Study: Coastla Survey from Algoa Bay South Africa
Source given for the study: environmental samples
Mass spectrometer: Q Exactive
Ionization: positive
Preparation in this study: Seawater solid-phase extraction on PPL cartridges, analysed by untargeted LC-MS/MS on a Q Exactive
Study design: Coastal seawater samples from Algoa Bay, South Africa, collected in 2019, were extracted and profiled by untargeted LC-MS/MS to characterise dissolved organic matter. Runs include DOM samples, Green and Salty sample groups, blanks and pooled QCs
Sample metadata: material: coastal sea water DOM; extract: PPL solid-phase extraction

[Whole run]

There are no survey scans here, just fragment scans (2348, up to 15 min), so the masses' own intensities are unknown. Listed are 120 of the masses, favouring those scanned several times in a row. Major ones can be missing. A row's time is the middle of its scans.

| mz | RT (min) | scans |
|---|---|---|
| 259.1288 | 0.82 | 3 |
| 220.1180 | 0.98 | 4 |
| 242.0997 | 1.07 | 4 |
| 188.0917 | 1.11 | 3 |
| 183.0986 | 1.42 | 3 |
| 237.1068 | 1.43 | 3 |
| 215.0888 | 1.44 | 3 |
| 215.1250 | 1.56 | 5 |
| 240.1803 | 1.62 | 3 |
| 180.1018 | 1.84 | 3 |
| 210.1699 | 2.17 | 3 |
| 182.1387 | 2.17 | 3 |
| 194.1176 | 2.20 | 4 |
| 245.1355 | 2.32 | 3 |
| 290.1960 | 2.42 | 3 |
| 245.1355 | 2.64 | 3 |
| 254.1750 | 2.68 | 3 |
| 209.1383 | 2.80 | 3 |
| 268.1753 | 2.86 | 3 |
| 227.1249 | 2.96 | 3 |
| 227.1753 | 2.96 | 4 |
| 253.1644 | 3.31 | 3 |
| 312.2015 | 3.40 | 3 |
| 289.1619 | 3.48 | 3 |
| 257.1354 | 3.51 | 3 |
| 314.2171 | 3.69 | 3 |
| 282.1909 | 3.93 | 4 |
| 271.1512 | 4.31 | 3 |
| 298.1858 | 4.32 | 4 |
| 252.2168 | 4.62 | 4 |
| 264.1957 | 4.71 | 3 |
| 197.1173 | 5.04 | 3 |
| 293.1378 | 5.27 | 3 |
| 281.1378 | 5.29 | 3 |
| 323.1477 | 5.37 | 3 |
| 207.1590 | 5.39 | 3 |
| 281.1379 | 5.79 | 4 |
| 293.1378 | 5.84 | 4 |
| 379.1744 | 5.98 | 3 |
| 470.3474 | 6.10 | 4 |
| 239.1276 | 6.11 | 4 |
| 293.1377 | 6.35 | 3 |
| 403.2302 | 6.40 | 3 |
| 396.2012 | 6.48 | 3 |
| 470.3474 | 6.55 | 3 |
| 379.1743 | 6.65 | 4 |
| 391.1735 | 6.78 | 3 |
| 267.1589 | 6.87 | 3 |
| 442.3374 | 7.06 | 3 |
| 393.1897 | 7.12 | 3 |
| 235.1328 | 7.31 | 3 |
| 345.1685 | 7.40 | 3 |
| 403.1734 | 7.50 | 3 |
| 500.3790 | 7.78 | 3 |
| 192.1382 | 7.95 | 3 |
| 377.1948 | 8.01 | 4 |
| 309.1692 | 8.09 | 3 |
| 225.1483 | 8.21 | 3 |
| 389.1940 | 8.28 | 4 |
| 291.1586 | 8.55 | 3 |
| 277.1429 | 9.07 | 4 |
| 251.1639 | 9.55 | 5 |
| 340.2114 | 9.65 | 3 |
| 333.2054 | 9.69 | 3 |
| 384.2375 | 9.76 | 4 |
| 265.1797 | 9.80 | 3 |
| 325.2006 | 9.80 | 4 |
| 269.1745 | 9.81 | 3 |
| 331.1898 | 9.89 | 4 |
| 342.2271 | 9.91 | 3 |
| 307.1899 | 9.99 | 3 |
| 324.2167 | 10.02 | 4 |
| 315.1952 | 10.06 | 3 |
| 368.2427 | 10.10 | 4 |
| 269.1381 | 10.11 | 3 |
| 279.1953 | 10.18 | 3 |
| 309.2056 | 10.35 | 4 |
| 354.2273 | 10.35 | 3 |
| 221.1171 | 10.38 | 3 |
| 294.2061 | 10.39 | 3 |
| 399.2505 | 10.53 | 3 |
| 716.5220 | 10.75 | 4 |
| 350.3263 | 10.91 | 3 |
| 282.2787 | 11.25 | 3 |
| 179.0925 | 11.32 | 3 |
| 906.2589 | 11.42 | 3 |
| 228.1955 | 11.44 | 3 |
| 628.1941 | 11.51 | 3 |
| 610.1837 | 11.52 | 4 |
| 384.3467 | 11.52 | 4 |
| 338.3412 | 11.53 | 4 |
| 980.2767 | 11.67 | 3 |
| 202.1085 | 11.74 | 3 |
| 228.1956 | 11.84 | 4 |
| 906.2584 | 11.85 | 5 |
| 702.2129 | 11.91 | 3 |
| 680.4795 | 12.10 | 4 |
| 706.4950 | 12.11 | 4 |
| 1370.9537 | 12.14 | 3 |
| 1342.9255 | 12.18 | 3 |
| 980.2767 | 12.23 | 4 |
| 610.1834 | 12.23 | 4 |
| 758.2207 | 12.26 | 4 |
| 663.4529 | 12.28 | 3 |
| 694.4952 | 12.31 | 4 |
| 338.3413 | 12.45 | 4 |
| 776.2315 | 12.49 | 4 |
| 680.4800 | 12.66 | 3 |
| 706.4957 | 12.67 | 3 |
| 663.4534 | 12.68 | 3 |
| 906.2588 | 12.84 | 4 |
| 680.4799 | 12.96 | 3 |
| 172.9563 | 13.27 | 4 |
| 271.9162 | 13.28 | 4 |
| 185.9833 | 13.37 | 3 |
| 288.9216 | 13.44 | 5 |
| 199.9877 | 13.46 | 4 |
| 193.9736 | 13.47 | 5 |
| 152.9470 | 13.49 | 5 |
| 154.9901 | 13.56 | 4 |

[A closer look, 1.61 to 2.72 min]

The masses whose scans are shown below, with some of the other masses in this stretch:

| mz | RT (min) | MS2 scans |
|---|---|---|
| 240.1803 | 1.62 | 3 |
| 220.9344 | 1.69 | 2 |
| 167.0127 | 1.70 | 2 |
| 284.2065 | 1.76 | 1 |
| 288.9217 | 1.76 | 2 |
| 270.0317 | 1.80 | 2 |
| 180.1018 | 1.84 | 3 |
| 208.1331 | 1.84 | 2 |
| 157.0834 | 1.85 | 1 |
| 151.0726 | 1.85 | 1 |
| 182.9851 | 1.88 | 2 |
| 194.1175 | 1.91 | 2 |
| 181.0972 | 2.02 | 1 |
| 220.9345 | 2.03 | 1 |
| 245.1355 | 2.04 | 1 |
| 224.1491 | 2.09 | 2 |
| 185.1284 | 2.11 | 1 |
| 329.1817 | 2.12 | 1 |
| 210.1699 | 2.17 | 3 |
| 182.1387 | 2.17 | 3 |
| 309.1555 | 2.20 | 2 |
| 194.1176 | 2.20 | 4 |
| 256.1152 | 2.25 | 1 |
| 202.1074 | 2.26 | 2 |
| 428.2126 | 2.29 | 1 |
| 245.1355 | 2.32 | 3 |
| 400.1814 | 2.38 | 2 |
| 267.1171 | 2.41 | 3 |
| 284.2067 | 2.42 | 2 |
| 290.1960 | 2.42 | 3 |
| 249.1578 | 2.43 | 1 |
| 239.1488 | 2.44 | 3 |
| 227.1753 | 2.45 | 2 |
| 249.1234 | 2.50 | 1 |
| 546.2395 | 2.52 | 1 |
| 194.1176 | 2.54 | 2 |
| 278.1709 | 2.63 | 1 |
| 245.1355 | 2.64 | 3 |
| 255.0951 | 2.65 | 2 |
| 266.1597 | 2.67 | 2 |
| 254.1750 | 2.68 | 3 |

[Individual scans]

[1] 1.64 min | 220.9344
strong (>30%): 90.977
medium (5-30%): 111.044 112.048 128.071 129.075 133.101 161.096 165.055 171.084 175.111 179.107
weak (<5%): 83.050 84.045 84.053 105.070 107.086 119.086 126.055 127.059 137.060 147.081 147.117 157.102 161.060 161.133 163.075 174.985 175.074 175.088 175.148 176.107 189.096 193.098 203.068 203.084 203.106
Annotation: Unassigned.

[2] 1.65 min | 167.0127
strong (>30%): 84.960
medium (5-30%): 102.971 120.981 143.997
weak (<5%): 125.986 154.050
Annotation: Reads as inorganic or metal-containing ion.

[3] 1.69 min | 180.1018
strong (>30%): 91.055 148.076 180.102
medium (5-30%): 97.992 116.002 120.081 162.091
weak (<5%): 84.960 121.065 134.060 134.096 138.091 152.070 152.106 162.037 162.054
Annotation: Likely formula C10H13NO2 ([M+H]+, ion C10H14NO2+).
Fragment ions: 91.055: C7H7+ (loss of C3H7NO2); 120.081: C8H10N+ (loss of C2H4O2); 134.096: C9H12N+ (loss of CH2O2); 138.091: C8H12NO+ (loss of C2H2O); 148.076: C9H10NO+ (loss of CH4O); 162.091: C10H12NO+ (loss of H2O); 180.102: precursor

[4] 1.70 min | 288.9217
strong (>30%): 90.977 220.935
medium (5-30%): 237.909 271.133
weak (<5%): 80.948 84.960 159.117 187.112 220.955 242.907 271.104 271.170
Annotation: Reads as inorganic or metal-containing ion. This scan alone may not settle the call.

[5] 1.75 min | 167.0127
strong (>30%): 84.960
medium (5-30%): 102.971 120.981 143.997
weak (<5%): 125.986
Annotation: Reads as inorganic or metal-containing ion.

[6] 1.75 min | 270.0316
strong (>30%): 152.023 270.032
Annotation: [M+Na]+ of C8H10FN3O3S, probably Emtricitabine, Nc1nc(=O)n(C2CSC(CO)O2)cc1F.
Structure candidates for C8H10FN3O3S [M+Na]+, most likely first: Emtricitabine, Nc1nc(=O)n(C2CSC(CO)O2)cc1F, p=80%; Nc1nc(=O)n(C2(CO)OCCS2)cc1F, p=6%; not listed, p=14%

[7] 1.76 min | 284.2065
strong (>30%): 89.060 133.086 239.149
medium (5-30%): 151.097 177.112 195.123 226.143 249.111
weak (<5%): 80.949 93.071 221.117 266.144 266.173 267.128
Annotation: Tentatively 3,6,9,12,15-Pentaoxaheptadecan-1-ol, CCOCCOCCOCCOCCOCCO (C12H26O6, [M+NH4]+).
Structure candidates for C12H26O6 [M+NH4]+, most likely first: 3,6,9,12,15-Pentaoxaheptadecan-1-ol, CCOCCOCCOCCOCCOCCO, p=53%; not listed, p=47%
Fragment ions: 89.060: C4H9O2+; 93.071: C7H9+; 151.097: C6H15O4+; 195.123: C8H19O5+ (loss of C4H11NO); 239.149: C10H23O6+ (loss of C2H7N)

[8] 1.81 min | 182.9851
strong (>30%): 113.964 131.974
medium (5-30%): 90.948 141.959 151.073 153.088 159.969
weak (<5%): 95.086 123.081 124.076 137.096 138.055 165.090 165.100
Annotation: Likely iron adduct ion: FeC5H7N2O2+. This scan alone may not settle the call.

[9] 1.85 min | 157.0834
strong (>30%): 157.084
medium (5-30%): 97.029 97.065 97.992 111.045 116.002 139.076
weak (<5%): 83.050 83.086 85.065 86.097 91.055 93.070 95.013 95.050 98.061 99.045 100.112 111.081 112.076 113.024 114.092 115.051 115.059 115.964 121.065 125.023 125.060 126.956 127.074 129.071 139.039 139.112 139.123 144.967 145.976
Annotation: Fragments with one fitting formula: 115.051 C4H7N2O2+, 112.076 C6H10NO+, 111.045 C6H7O2+, 99.045 C5H7O2+, 98.061 C5H8NO+, 97.029 C5H5O2+, 85.065 C5H9O+, 83.050 C5H7O+.

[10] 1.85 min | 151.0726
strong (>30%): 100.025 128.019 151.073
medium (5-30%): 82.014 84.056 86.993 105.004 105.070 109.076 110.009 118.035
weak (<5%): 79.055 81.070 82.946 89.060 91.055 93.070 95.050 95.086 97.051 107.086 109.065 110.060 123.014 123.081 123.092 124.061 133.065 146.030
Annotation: Fragments with one fitting formula: 110.060 C6H8NO+, 109.076 C6H9N2+, 95.086 C7H11+.

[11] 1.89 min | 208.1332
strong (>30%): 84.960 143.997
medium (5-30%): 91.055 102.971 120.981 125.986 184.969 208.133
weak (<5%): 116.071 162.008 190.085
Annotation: The ion is C12H18NO2+. This scan alone may not settle the call. Much of the strong signal is not assigned to this ion.

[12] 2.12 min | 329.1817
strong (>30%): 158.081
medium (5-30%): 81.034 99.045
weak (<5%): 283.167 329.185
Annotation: Ranked ion formulas (unconfirmed): C14H25N4O5+, score 0.47. Fragments with one fitting formula: 99.045 C5H7O2+, 81.034 C5H5O+.

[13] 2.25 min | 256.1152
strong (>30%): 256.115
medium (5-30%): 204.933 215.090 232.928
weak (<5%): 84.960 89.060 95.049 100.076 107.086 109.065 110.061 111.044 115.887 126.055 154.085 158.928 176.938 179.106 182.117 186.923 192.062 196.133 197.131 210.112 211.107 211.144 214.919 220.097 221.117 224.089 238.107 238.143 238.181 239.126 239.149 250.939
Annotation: Tentative composition C10H19NNaO5+. Another ion of the same compound would help confirm this.

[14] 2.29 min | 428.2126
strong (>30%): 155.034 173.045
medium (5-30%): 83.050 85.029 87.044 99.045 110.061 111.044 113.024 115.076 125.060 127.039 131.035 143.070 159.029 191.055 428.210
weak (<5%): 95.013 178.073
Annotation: Fragments with one fitting formula: 127.039 C6H7O3+, 125.060 C7H9O2+, 115.076 C6H11O2+, 113.024 C5H5O3+, 111.044 C6H7O2+, 110.061 C6H8NO+, 99.045 C5H7O2+, 87.044 C4H7O2+, 85.029 C4H5O2+, 83.050 C5H7O+.

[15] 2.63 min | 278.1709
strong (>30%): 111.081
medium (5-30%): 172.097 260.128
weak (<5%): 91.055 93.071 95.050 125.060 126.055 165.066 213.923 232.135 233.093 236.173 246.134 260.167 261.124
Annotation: Ranked ion formulas (unconfirmed): C11H24N3O5+, score 0.39. Fragments with one fitting formula: 111.081 C7H11O+.

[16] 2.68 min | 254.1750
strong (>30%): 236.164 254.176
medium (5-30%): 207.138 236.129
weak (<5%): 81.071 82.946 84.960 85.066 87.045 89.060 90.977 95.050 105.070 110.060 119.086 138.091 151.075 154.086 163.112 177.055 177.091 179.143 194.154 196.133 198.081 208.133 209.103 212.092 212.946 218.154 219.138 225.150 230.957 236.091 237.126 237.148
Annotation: The ion is C14H24NO3+.
Fragment ions: 81.071: C6H9+; 87.045: C4H7O2+; 110.060: C6H8NO+; 138.091: C8H12NO+; 151.075: C9H11O2+; 154.086: C8H12NO2+; 163.112: C11H15O+ (loss of C3H9NO2); 177.091: C11H13O2+; 179.143: C12H19O+ (loss of C2H5NO2); 194.154: C12H20NO+ (loss of C2H4O2); 196.133: C11H18NO2+ (loss of C3H6O); 207.138: C13H19O2+ (loss of CH5NO); 218.154: C14H20NO+ (loss of 2 H2O); 219.138: C14H19O2+ (loss of H2O + NH3); 236.164: C14H22NO2+ (loss of H2O); 237.148: C14H21O3+ (loss of NH3); 254.176: precursor

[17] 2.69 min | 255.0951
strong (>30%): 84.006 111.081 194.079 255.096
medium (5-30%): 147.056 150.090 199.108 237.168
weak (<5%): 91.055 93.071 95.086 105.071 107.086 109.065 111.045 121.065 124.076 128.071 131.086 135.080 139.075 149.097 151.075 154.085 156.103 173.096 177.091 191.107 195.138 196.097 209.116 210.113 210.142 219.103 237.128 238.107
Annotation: Likely formula C9H16N2O5 ([M+Na]+, ion C9H16N2NaO5+).
Fragment ions: 84.006: CH3NNaO2+; 93.071: C7H9+; 105.071: C8H9+; 107.086: C8H11+; 109.065: C7H9O+; 111.081: C7H11O+; 121.065: C8H9O+; 124.076: C7H10NO+; 128.071: C6H10NO2+; 135.080: C9H11O+; 139.075: C8H11O2+; 147.056: C8H7N2O+; 150.090: C7H13NNaO+; 154.085: C6H13NNaO2+; 194.079: C8H13NNaO3+ (loss of CH3NO2); 255.096: precursor

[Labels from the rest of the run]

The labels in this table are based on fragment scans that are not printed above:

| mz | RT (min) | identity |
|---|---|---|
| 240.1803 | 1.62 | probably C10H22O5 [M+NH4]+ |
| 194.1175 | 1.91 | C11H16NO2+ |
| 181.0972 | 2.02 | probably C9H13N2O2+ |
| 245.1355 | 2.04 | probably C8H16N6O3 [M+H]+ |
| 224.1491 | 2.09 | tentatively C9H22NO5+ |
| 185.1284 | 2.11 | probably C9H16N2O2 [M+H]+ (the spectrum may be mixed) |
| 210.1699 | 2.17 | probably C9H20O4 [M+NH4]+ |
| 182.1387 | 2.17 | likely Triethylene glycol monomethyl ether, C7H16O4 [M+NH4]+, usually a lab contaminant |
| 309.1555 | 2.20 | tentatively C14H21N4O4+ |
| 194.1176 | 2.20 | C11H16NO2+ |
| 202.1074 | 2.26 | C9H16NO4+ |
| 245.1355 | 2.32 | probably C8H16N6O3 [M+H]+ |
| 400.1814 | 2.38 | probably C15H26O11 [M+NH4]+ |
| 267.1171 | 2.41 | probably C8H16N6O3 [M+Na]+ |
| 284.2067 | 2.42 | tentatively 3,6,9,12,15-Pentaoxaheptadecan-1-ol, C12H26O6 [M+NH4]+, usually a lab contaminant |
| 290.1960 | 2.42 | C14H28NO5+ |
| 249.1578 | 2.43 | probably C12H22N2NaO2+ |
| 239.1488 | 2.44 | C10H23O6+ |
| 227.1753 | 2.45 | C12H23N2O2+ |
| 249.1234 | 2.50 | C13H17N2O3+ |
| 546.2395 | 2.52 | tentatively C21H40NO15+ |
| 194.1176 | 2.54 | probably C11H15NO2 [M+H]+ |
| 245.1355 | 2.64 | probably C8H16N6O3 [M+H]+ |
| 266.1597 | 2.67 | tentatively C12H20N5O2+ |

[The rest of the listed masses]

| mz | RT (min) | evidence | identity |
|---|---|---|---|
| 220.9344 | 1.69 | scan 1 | unlabelled |
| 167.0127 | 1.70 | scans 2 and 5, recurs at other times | probably an inorganic or metal-containing ion (perhaps background, or a peak's tail) |
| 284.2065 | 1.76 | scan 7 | tentatively 3,6,9,12,15-Pentaoxaheptadecan-1-ol, C12H26O6 [M+NH4]+, usually a lab contaminant |
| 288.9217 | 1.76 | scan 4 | probably an inorganic or metal-containing ion |
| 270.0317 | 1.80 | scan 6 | likely Emtricitabine, C8H10FN3O3S [M+Na]+ |
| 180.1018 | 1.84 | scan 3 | probably C10H13NO2 [M+H]+ |
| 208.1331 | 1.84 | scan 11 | probably C12H18NO2+ (the spectrum may be mixed) |
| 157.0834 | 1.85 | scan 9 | unlabelled |
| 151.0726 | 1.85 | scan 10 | unlabelled |
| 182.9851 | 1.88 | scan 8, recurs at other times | probably an iron adduct ion (perhaps background, or a peak's tail) |
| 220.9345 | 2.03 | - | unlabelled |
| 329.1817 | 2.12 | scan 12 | unlabelled |
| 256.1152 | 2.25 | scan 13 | tentatively C10H19NNaO5+ |
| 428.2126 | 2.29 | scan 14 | unlabelled |
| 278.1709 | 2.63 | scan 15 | unlabelled |
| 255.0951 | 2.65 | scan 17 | probably C9H16N2O5 [M+Na]+ |
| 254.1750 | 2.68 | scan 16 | C14H24NO3+ |